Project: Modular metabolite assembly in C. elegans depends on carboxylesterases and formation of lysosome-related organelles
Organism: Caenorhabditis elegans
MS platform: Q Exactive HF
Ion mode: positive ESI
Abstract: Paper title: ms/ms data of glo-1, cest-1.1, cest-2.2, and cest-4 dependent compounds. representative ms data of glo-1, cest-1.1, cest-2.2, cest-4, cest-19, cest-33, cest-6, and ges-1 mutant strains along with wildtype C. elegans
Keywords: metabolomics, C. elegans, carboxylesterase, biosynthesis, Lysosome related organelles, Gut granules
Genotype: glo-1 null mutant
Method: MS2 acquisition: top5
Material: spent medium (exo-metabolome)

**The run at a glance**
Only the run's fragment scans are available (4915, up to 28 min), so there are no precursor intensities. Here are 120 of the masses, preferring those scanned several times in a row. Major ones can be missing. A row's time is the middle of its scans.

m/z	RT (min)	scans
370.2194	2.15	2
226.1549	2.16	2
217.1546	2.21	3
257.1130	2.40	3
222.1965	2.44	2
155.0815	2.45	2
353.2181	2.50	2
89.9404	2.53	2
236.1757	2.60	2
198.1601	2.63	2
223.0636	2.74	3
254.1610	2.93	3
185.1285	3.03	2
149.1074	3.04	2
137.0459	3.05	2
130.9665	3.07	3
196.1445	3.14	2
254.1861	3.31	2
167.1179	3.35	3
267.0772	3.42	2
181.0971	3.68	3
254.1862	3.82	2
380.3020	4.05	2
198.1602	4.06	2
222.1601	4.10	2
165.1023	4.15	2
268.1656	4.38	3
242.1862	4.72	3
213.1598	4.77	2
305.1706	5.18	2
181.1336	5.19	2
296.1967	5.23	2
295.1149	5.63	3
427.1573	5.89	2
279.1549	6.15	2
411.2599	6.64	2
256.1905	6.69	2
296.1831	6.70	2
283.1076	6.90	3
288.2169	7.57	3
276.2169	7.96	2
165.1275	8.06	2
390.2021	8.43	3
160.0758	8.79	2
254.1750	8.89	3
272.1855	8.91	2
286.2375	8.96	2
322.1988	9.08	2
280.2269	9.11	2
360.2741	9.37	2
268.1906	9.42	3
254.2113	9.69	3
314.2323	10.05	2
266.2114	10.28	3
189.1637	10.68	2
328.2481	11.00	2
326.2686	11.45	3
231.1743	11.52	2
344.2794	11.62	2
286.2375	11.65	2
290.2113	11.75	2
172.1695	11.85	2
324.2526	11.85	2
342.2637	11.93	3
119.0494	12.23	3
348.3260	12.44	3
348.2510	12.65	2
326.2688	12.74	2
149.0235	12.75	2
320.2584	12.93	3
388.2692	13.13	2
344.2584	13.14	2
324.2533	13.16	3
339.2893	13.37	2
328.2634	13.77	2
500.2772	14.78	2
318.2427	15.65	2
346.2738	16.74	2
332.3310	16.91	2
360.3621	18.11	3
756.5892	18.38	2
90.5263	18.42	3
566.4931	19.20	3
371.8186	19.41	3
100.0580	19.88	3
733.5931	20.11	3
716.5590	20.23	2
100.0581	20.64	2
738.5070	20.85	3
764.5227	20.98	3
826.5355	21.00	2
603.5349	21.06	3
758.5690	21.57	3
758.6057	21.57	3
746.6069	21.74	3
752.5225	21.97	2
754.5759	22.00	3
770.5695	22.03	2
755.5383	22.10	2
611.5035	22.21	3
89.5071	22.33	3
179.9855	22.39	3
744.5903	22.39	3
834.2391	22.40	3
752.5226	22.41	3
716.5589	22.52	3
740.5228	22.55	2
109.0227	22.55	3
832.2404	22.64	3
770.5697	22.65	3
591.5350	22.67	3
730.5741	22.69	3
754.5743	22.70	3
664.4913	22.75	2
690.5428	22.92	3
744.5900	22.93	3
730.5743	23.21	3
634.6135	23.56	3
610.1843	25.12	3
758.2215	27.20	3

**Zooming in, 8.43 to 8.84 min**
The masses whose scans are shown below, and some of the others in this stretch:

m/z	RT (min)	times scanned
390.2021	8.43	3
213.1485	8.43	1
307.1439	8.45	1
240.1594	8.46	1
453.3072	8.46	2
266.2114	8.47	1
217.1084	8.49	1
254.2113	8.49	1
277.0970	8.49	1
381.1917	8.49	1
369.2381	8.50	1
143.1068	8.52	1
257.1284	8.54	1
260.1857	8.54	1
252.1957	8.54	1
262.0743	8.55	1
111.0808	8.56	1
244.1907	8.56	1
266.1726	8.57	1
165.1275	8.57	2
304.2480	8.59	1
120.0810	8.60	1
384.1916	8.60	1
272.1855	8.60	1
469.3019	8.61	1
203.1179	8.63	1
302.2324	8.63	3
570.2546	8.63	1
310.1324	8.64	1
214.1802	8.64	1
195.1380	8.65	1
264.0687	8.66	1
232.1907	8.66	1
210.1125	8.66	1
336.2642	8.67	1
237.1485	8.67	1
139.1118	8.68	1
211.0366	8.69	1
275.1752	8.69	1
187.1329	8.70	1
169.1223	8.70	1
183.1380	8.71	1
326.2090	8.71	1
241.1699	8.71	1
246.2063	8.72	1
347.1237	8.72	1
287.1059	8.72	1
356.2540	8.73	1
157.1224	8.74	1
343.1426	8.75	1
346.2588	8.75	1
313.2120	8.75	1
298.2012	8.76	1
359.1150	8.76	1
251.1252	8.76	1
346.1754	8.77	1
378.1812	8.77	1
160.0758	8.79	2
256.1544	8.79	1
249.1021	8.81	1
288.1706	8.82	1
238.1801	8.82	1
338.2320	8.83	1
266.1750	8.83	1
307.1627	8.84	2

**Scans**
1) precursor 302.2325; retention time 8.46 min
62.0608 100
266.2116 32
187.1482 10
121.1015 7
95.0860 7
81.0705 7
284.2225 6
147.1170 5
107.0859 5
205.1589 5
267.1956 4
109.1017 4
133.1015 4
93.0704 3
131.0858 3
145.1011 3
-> Ion C16H32NO4+, likely [M+H]+ of C16H31NO4; structure open.
Annotated peaks:
  62.0608 = C2H8NO+
  81.0705 = C6H9+
  95.0860 = C7H11+
  107.0859 = C8H11+
  121.1015 = C9H13+
  147.1170 = C11H15+
  187.1482 = C14H19+
  205.1589 = C14H21O+
  266.2116 = C16H28NO2+ loss of 2 H2O
  284.2225 = C16H30NO3+ loss of H2O

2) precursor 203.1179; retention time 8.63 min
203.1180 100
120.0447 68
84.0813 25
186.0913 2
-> Ion formula C12H15N2O+; adduct and structure open.
Annotated peaks:
  84.0813 = C5H10N+
  120.0447 = C7H6NO+ loss of C5H9N
  203.1180 = C12H15N2O+ precursor

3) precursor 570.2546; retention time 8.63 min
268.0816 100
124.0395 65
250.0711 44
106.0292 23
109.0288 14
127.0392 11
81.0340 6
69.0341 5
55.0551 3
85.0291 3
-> Tentative composition C27H40NO12+.
Annotated peaks:
  69.0341 = C4H5O+
  81.0340 = C5H5O+
  106.0292 = C6H4NO+
  109.0288 = C6H5O2+
  124.0395 = C6H6NO2+
  127.0392 = C6H7O3+
  250.0711 = C12H12NO5+

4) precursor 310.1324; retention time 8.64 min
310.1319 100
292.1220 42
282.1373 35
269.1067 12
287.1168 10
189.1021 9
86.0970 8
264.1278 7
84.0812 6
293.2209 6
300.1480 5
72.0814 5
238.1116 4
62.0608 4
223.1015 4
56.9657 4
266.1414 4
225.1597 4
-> Neutral losses: H2O to 292.1220, CH2O2 to 264.1278. Low-mass fragments fit 86.0970 C5H12N+, 84.0812 C5H10N+, 72.0814 C4H10N+, 62.0608 C2H8NO+. Commonly read as 86.0970 (leucine or isoleucine immonium), though other structures fit. Formula candidates: C12H24NO6S+ 0.17; C15H21ClN3O2+ 0.14. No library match.

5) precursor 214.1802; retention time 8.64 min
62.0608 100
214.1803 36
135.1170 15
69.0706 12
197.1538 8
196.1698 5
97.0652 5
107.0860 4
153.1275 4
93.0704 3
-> Ion formula C12H24NO2+; adduct and structure open. Class: Organonitrogen compounds.
Annotated peaks:
  62.0608 = C2H8NO+
  69.0706 = C5H9+
  97.0652 = C6H9O+
  107.0860 = C8H11+
  135.1170 = C10H15+
  153.1275 = C10H17O+ loss of C2H7NO
  196.1698 = C12H22NO+ loss of H2O
  197.1538 = C12H21O2+ loss of NH3
  214.1803 = C12H24NO2+ precursor

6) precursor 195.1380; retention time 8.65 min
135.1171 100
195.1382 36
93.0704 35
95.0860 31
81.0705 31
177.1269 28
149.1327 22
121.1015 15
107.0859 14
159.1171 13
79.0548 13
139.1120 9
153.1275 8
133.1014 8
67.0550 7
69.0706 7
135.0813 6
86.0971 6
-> Ion formula C12H19O2+; adduct and structure open.
Annotated peaks:
  67.0550 = C5H7+
  69.0706 = C5H9+
  79.0548 = C6H7+
  81.0705 = C6H9+
  93.0704 = C7H9+
  95.0860 = C7H11+
  107.0859 = C8H11+ loss of C4H8O2
  121.1015 = C9H13+ loss of C3H6O2
  133.1014 = C10H13+ loss of C2H6O2
  135.0813 = C9H11O+ loss of C3H8O
  135.1171 = C10H15+ loss of C2H4O2
  139.1120 = C9H15O+ loss of C3H4O
  149.1327 = C11H17+ loss of CH2O2
  153.1275 = C10H17O+ loss of C2H2O
  159.1171 = C12H15+ loss of 2 H2O
  195.1382 = C12H19O2+ precursor

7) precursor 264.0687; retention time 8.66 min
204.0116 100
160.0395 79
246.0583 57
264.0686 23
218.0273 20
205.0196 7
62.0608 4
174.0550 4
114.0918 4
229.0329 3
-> Ion C13H14NO3S+, likely [M+H]+ of C13H13NO3S; structure open. Class: Naphthalenes.
Chance of each structure for C13H13NO3S [M+H]+:
  0.17 NC1=C(SCCCO)C(=O)c2ccccc2C1=O (in silico)
  0.83 something else
Annotated peaks:
  160.0395 = C9H6NO2+
  204.0116 = C10H6NO2S+ loss of C3H8O
  218.0273 = C11H8NO2S+ loss of C2H6O
  264.0686 = C13H14NO3S+ precursor

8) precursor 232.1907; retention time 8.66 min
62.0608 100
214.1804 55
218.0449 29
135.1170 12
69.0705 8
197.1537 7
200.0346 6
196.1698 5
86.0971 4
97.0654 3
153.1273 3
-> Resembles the [M+H]+ spectrum of 3-hydroxydecanoyl alanine (CCCCCCCC(O)CC(=O)NC(C)C(=O)O, m/z 260.1856); the precursor differs by -CO. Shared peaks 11, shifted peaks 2. That gives C12H25NO3 ([M+H]+). The link is tentative.
Annotated peaks:
  62.0608 = C2H8NO+
  69.0705 = C5H9+
  97.0654 = C6H9O+
  135.1170 = C10H15+
  153.1273 = C10H17O+
  196.1698 = C12H22NO+ loss of 2 H2O
  214.1804 = C12H24NO2+ loss of H2O

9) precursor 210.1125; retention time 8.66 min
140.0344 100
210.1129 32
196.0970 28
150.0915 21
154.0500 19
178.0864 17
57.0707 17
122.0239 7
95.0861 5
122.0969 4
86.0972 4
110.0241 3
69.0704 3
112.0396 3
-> Ion formula C11H16NO3+; adduct and structure open.
Annotated peaks:
  57.0707 = C4H9+
  95.0861 = C7H11+
  122.0239 = C6H4NO2+ loss of C5H12O
  140.0344 = C6H6NO3+ loss of C5H10
  150.0915 = C9H12NO+ loss of C2H4O2
  154.0500 = C7H8NO3+ loss of C4H8
  178.0864 = C10H12NO2+ loss of CH4O
  196.0970 = C10H14NO3+ loss of CH2
  210.1129 = C11H16NO3+ precursor

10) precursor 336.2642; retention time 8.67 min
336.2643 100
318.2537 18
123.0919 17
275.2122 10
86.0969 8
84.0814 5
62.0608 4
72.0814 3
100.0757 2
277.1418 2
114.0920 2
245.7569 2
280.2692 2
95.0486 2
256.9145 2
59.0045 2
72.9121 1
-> Tentative composition C19H34N3O2+.
Annotated peaks:
  62.0608 = C2H8NO+
  72.0814 = C4H10N+
  84.0814 = C5H10N+
  86.0969 = C5H12N+
  95.0486 = C6H7O+
  100.0757 = C5H10NO+
  114.0920 = C6H12NO+
  123.0919 = C7H11N2+
  275.2122 = C17H27N2O+ loss of C2H7NO
  336.2643 = C19H34N3O2+ precursor

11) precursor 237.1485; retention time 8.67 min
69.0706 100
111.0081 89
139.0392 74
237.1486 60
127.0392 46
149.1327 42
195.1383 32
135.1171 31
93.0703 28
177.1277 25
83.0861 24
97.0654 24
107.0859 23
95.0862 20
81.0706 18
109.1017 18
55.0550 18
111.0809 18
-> Ion formula C14H21O3+; adduct and structure open.
Chance of each structure for C14H20O3 [M+H]+:
  0.18 4-hydroxy-6-(non-8-en-1-yl)-pyran-2-one, C=CCCCCCCCc1cc(O)cc(=O)o1
  0.82 something else
Annotated peaks:
  55.0550 = C4H7+
  69.0706 = C5H9+
  81.0706 = C6H9+
  83.0861 = C6H11+
  93.0703 = C7H9+
  95.0862 = C7H11+
  97.0654 = C6H9O+
  107.0859 = C8H11+
  109.1017 = C8H13+
  111.0081 = C5H3O3+
  111.0809 = C7H11O+
  127.0392 = C6H7O3+
  135.1171 = C10H15+
  139.0392 = C7H7O3+ loss of C7H14
  149.1327 = C11H17+ loss of C3H4O3
  177.1277 = C12H17O+ loss of C2H4O2
  195.1383 = C12H19O2+ loss of C2H2O
  237.1486 = C14H21O3+ precursor

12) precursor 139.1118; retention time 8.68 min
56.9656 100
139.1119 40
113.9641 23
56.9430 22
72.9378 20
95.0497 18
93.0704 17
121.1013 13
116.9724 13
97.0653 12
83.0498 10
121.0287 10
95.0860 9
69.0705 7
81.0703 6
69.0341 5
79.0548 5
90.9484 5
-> Ion formula C9H15O+; adduct and structure open. Much of the strong signal is not assigned to this ion.

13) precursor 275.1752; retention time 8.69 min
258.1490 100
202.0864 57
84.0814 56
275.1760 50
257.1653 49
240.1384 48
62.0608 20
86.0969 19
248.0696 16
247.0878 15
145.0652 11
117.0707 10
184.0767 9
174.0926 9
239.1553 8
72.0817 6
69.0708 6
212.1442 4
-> Tentative composition C16H23N2O2+.
Annotated peaks:
  62.0608 = C2H8NO+
  69.0708 = C5H9+
  72.0817 = C4H10N+
  84.0814 = C5H10N+
  86.0969 = C5H12N+
  117.0707 = C9H9+
  145.0652 = C10H9O+
  174.0926 = C11H12NO+
  202.0864 = C12H12NO2+ loss of C4H11N
  212.1442 = C15H18N+ loss of CH5NO2
  239.1553 = C16H19N2+ loss of 2 H2O
  240.1384 = C16H18NO+ loss of H2O + NH3
  257.1653 = C16H21N2O+ loss of H2O
  258.1490 = C16H20NO2+ loss of NH3
  275.1760 = C16H23N2O2+ precursor

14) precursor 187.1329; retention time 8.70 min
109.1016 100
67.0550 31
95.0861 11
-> Ion C10H19O3+, likely [M+H]+ of C10H18O3; structure open.
Chance of each structure for C10H18O3 [M+H]+:
  0.17 Methyl 9-oxononanoate, COC(=O)CCCCCCCC=O
  0.83 something else
Annotated peaks:
  67.0550 = C5H7+
  95.0861 = C7H11+ loss of C3H8O3
  109.1016 = C8H13+ loss of C2H6O3

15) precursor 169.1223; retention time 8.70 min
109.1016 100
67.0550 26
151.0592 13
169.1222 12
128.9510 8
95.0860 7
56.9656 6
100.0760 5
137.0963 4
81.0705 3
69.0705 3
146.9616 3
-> Ion formula C10H17O2+; adduct and structure open.
Annotated peaks:
  67.0550 = C5H7+
  95.0860 = C7H11+ loss of C3H6O2
  109.1016 = C8H13+ loss of C2H4O2
  169.1222 = C10H17O2+ precursor

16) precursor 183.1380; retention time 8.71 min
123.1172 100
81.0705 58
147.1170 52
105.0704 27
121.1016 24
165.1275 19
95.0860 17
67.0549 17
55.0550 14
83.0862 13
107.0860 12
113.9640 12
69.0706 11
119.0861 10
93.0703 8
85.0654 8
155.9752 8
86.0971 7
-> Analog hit: 3-hydroxy-4-decenoic acid | CCCCCC=CC(O)CC(=O)O | [M+H-H2O]+ | delta +14.0157 | +CH2. (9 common, 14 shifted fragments) Ion formula C11H19O2+. Likely change: one more CH2 (methylated form or homolog). Treat the relationship as a lead only.
Annotated peaks:
  55.0550 = C4H7+
  67.0549 = C5H7+
  69.0706 = C5H9+
  81.0705 = C6H9+
  83.0862 = C6H11+
  85.0654 = C5H9O+ loss of C6H10O
  93.0703 = C7H9+ loss of C4H10O2
  95.0860 = C7H11+ loss of C4H8O2
  105.0704 = C8H9+
  107.0860 = C8H11+ loss of C3H8O2
  119.0861 = C9H11+
  121.1016 = C9H13+ loss of C2H6O2
  123.1172 = C9H15+ loss of C2H4O2
  147.1170 = C11H15+ loss of 2 H2O
  165.1275 = C11H17O+ loss of H2O

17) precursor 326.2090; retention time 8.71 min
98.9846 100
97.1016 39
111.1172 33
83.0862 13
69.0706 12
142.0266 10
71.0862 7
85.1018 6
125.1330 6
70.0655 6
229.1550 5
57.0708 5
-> Tentative composition C14H33NO5P+. Class: Organic phosphoric acids and derivatives.
Annotated peaks:
  57.0708 = C4H9+
  69.0706 = C5H9+
  70.0655 = C4H8N+
  71.0862 = C5H11+
  83.0862 = C6H11+
  85.1018 = C6H13+
  97.1016 = C7H13+
  98.9846 = H4O4P+
  111.1172 = C8H15+
  125.1330 = C9H17+
  142.0266 = C2H9NO4P+

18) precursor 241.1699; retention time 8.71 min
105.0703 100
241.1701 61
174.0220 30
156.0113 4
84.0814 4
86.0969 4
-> Ion C16H21N2+, likely [M+H]+ of C16H20N2; structure open.
Chance of each structure for C16H20N2 [M+H]+:
  0.11 4-[2-[(4-methylphenyl)methylamino]ethyl]aniline, Cc1ccc(CNCCc2ccc(N)cc2)cc1
  0.89 something else
Annotated peaks:
  84.0814 = C5H10N+
  105.0703 = C8H9+
  241.1701 = C16H21N2+ precursor

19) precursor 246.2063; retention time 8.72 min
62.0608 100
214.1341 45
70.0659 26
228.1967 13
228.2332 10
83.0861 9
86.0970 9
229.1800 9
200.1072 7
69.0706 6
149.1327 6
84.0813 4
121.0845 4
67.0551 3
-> Ion C13H28NO3+, likely [M+H]+ of C13H27NO3; structure open.
Chance of each structure for C13H27NO3 [M+H]+:
  0.11 CCCCCCCCC(O)CC(=O)NCCO (in silico)
  0.07 CC(O)CCCCCCCCC(=O)NCCO (in silico)
  0.82 something else
Annotated peaks:
  62.0608 = C2H8NO+
  69.0706 = C5H9+
  70.0659 = C4H8N+
  83.0861 = C6H11+
  84.0813 = C5H10N+
  86.0970 = C5H12N+
  149.1327 = C11H17+
  228.1967 = C13H26NO2+ loss of H2O
  229.1800 = C13H25O3+ loss of NH3

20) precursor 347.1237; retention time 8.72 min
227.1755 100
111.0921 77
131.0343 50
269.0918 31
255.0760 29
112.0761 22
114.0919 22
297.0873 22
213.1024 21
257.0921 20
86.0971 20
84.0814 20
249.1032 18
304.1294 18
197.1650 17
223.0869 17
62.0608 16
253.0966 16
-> Low-mass fragments fit 131.0343 C5H7O4+, 114.0919 C6H12NO+, 112.0761 C6H10NO+, 111.0921 C6H11N2+, 86.0971 C5H12N+, 84.0814 C5H10N+, 62.0608 C2H8NO+. Commonly read as 86.0971 (leucine or isoleucine immonium), 84.0814 (lysine or pipecolate immonium), though other structures fit. No formula scored well. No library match.

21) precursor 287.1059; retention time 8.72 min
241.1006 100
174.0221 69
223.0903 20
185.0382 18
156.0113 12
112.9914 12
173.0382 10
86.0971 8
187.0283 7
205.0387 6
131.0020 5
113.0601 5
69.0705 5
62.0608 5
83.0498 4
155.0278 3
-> Neutral losses: CH2O2 to 241.1006, CH2O2 + H2O to 223.0903. Low-mass fragments fit 113.0601 C6H9O2+, 86.0971 C5H12N+. No formula scored well. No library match.

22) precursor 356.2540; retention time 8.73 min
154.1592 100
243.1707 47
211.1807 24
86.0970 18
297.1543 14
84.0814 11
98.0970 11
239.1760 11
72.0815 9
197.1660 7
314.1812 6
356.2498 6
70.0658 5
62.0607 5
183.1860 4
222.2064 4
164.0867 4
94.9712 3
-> Ion C18H34N3O4+, likely [M+H]+ of C18H33N3O4; structure open. Class: Carboxylic acids and derivatives.
Annotated peaks:
  62.0607 = C2H8NO+
  70.0658 = C4H8N+
  72.0815 = C4H10N+
  84.0814 = C5H10N+
  86.0970 = C5H12N+
  98.0970 = C6H12N+
  154.1592 = C10H20N+
  183.1860 = C11H23N2+
  197.1660 = C11H21N2O+
  211.1807 = C12H23N2O+
  239.1760 = C13H23N2O2+
  243.1707 = C12H23N2O3+

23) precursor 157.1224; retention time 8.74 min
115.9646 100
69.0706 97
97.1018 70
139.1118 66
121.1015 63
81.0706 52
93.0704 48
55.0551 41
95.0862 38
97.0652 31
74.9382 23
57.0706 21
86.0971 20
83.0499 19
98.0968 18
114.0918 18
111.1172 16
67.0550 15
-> Neutral losses: H2O to 139.1118, 2 H2O to 121.1015, CH2O2 to 111.1172, C2H4O2 to 97.1018. Low-mass fragments fit 139.1118 C9H15O+, 114.0918 C6H12NO+, 111.1172 C8H15+, 98.0968 C6H12N+, 97.1018 C7H13+, 97.0652 C6H9O+, 95.0862 C7H11+, 86.0971 C5H12N+, 83.0499 C5H7O+, 81.0706 C6H9+, 69.0706 C5H9+, 67.0550 C5H7+, 57.0706 C4H9+. Commonly read as 86.0971 (leucine or isoleucine immonium), though other structures fit. No formula scored well. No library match.

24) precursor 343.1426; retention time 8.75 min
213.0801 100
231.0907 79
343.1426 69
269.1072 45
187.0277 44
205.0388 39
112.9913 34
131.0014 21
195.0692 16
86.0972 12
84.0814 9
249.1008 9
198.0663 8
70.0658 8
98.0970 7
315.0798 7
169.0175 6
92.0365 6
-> Low-mass fragments fit 98.0970 C6H12N+, 86.0972 C5H12N+, 84.0814 C5H10N+, 70.0658 C4H8N+. No formula scored well. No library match.

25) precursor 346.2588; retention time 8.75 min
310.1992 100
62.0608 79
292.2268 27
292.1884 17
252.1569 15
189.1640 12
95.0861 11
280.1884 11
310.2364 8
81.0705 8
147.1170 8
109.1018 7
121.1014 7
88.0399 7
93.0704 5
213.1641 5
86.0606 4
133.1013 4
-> Ion C18H36NO5+, likely [M+H]+ of C18H35NO5; structure open.

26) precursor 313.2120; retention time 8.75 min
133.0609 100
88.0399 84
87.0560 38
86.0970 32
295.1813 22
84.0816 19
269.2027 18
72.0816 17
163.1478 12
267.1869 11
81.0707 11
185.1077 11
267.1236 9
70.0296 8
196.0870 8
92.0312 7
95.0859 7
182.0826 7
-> Ion C16H29N2O4+, likely [M+H]+ of C16H28N2O4; structure open. Class: Carboxylic acids and derivatives.
Annotated peaks:
  70.0296 = C3H4NO+
  72.0816 = C4H10N+
  81.0707 = C6H9+
  84.0816 = C5H10N+
  86.0970 = C5H12N+
  87.0560 = C3H7N2O+
  88.0399 = C3H6NO2+
  95.0859 = C7H11+
  133.0609 = C4H9N2O3+
  182.0826 = C9H12NO3+

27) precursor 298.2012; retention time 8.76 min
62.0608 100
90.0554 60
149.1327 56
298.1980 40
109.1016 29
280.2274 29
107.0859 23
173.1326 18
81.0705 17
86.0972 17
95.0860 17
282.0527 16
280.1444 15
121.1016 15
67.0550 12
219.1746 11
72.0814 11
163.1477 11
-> Ion C16H28NO4+, likely [M+H]+ of C16H27NO4; structure open.
Annotated peaks:
  62.0608 = C2H8NO+
  67.0550 = C5H7+
  72.0814 = C4H10N+
  81.0705 = C6H9+
  86.0972 = C5H12N+
  90.0554 = C3H8NO2+
  95.0860 = C7H11+
  107.0859 = C8H11+
  109.1016 = C8H13+
  121.1016 = C9H13+
  149.1327 = C11H17+
  173.1326 = C13H17+
  219.1746 = C15H23O+ loss of CH5NO3

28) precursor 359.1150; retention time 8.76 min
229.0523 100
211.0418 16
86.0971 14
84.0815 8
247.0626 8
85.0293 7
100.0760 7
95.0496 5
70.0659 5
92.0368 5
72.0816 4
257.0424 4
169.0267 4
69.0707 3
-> Low-mass fragments fit 100.0760 C5H10NO+, 95.0496 C6H7O+, 86.0971 C5H12N+, 85.0293 C4H5O2+, 84.0815 C5H10N+. No formula scored well. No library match.

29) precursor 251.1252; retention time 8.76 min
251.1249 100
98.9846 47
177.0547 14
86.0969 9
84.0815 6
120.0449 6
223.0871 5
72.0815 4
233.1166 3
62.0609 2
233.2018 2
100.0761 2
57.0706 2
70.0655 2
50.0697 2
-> Low-mass fragments fit 86.0969 C5H12N+, 84.0815 C5H10N+, 72.0815 C4H10N+. Commonly read as 86.0969 (leucine or isoleucine immonium), though other structures fit. No formula scored well. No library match.

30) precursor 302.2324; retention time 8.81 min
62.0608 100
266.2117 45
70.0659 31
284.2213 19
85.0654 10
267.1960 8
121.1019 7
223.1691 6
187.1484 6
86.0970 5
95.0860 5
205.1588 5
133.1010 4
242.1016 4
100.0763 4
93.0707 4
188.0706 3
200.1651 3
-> Ion C16H32NO4+, likely [M+H]+ of C16H31NO4; structure open.
Annotated peaks:
  62.0608 = C2H8NO+
  70.0659 = C4H8N+
  85.0654 = C5H9O+
  86.0970 = C5H12N+
  95.0860 = C7H11+
  121.1019 = C9H13+
  133.1010 = C10H13+
  187.1484 = C14H19+
  205.1588 = C14H21O+
  266.2117 = C16H28NO2+ loss of 2 H2O
  267.1960 = C16H27O3+ loss of H2O + NH3

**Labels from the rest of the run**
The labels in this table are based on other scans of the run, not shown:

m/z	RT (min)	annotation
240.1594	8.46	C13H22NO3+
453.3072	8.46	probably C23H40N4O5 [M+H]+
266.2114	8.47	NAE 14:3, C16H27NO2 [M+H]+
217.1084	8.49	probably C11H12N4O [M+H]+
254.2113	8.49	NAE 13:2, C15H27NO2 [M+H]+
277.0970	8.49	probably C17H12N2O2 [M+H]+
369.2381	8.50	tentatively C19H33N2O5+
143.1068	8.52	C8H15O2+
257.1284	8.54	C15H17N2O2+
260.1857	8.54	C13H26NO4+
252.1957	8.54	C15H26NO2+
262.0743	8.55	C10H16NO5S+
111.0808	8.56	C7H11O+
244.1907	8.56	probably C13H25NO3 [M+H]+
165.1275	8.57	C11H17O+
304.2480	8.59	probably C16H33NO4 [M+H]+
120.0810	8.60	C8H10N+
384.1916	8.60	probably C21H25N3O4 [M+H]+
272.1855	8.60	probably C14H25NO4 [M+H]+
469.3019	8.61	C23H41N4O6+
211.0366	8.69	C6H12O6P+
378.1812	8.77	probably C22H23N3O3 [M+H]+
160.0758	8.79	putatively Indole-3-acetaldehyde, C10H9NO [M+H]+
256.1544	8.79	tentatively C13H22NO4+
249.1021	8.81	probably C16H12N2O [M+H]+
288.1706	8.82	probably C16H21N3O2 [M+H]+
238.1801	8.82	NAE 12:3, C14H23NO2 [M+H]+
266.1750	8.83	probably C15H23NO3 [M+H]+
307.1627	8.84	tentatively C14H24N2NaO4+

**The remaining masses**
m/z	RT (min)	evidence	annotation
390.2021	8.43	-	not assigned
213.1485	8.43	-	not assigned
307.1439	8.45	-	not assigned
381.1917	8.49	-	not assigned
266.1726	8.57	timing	probably [M+Na]+ of the molecule that gives 244.1907 (C13H25NO3)
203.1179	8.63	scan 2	C12H15N2O+
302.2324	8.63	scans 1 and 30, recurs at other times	probably C16H31NO4 [M+H]+ (perhaps background, or a peak's tail)
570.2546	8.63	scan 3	tentatively C27H40NO12+
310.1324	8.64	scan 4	not assigned
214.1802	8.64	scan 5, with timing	probably [M+H-H2O]+ of the molecule that gives 232.1907 (C12H25NO3)
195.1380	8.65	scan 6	C12H19O2+
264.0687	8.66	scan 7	probably C13H13NO3S [M+H]+
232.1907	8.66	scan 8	probably C12H25NO3 [M+H]+
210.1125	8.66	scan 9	C11H16NO3+
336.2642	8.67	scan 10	tentatively C19H34N3O2+
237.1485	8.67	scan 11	C14H21O3+
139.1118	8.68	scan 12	probably C9H15O+ (the spectrum may be mixed)
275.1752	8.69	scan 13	tentatively C16H23N2O2+
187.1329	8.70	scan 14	probably C10H18O3 [M+H]+
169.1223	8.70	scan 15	C10H17O2+
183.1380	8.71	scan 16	C11H19O2+
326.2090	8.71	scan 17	tentatively C14H33NO5P+
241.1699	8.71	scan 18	probably C16H20N2 [M+H]+
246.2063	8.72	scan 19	probably C13H27NO3 [M+H]+
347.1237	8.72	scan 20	not assigned
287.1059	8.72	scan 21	not assigned
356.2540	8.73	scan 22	probably C18H33N3O4 [M+H]+
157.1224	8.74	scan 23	not assigned
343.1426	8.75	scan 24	not assigned
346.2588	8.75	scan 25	probably C18H35NO5 [M+H]+
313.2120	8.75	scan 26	probably C16H28N2O4 [M+H]+
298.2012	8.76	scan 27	probably C16H27NO4 [M+H]+
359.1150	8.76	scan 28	not assigned
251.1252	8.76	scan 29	not assigned
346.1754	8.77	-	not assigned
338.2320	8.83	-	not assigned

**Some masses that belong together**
- At 8.56 min, 2 masses probably come from one molecule, C13H25NO3: 244.1907 [M+H]+ and 266.1726 [M+Na]+.
- At 8.66 min, 2 masses probably come from one molecule, C12H25NO3: 232.1907 [M+H]+ and 214.1802 [M+H-H2O]+.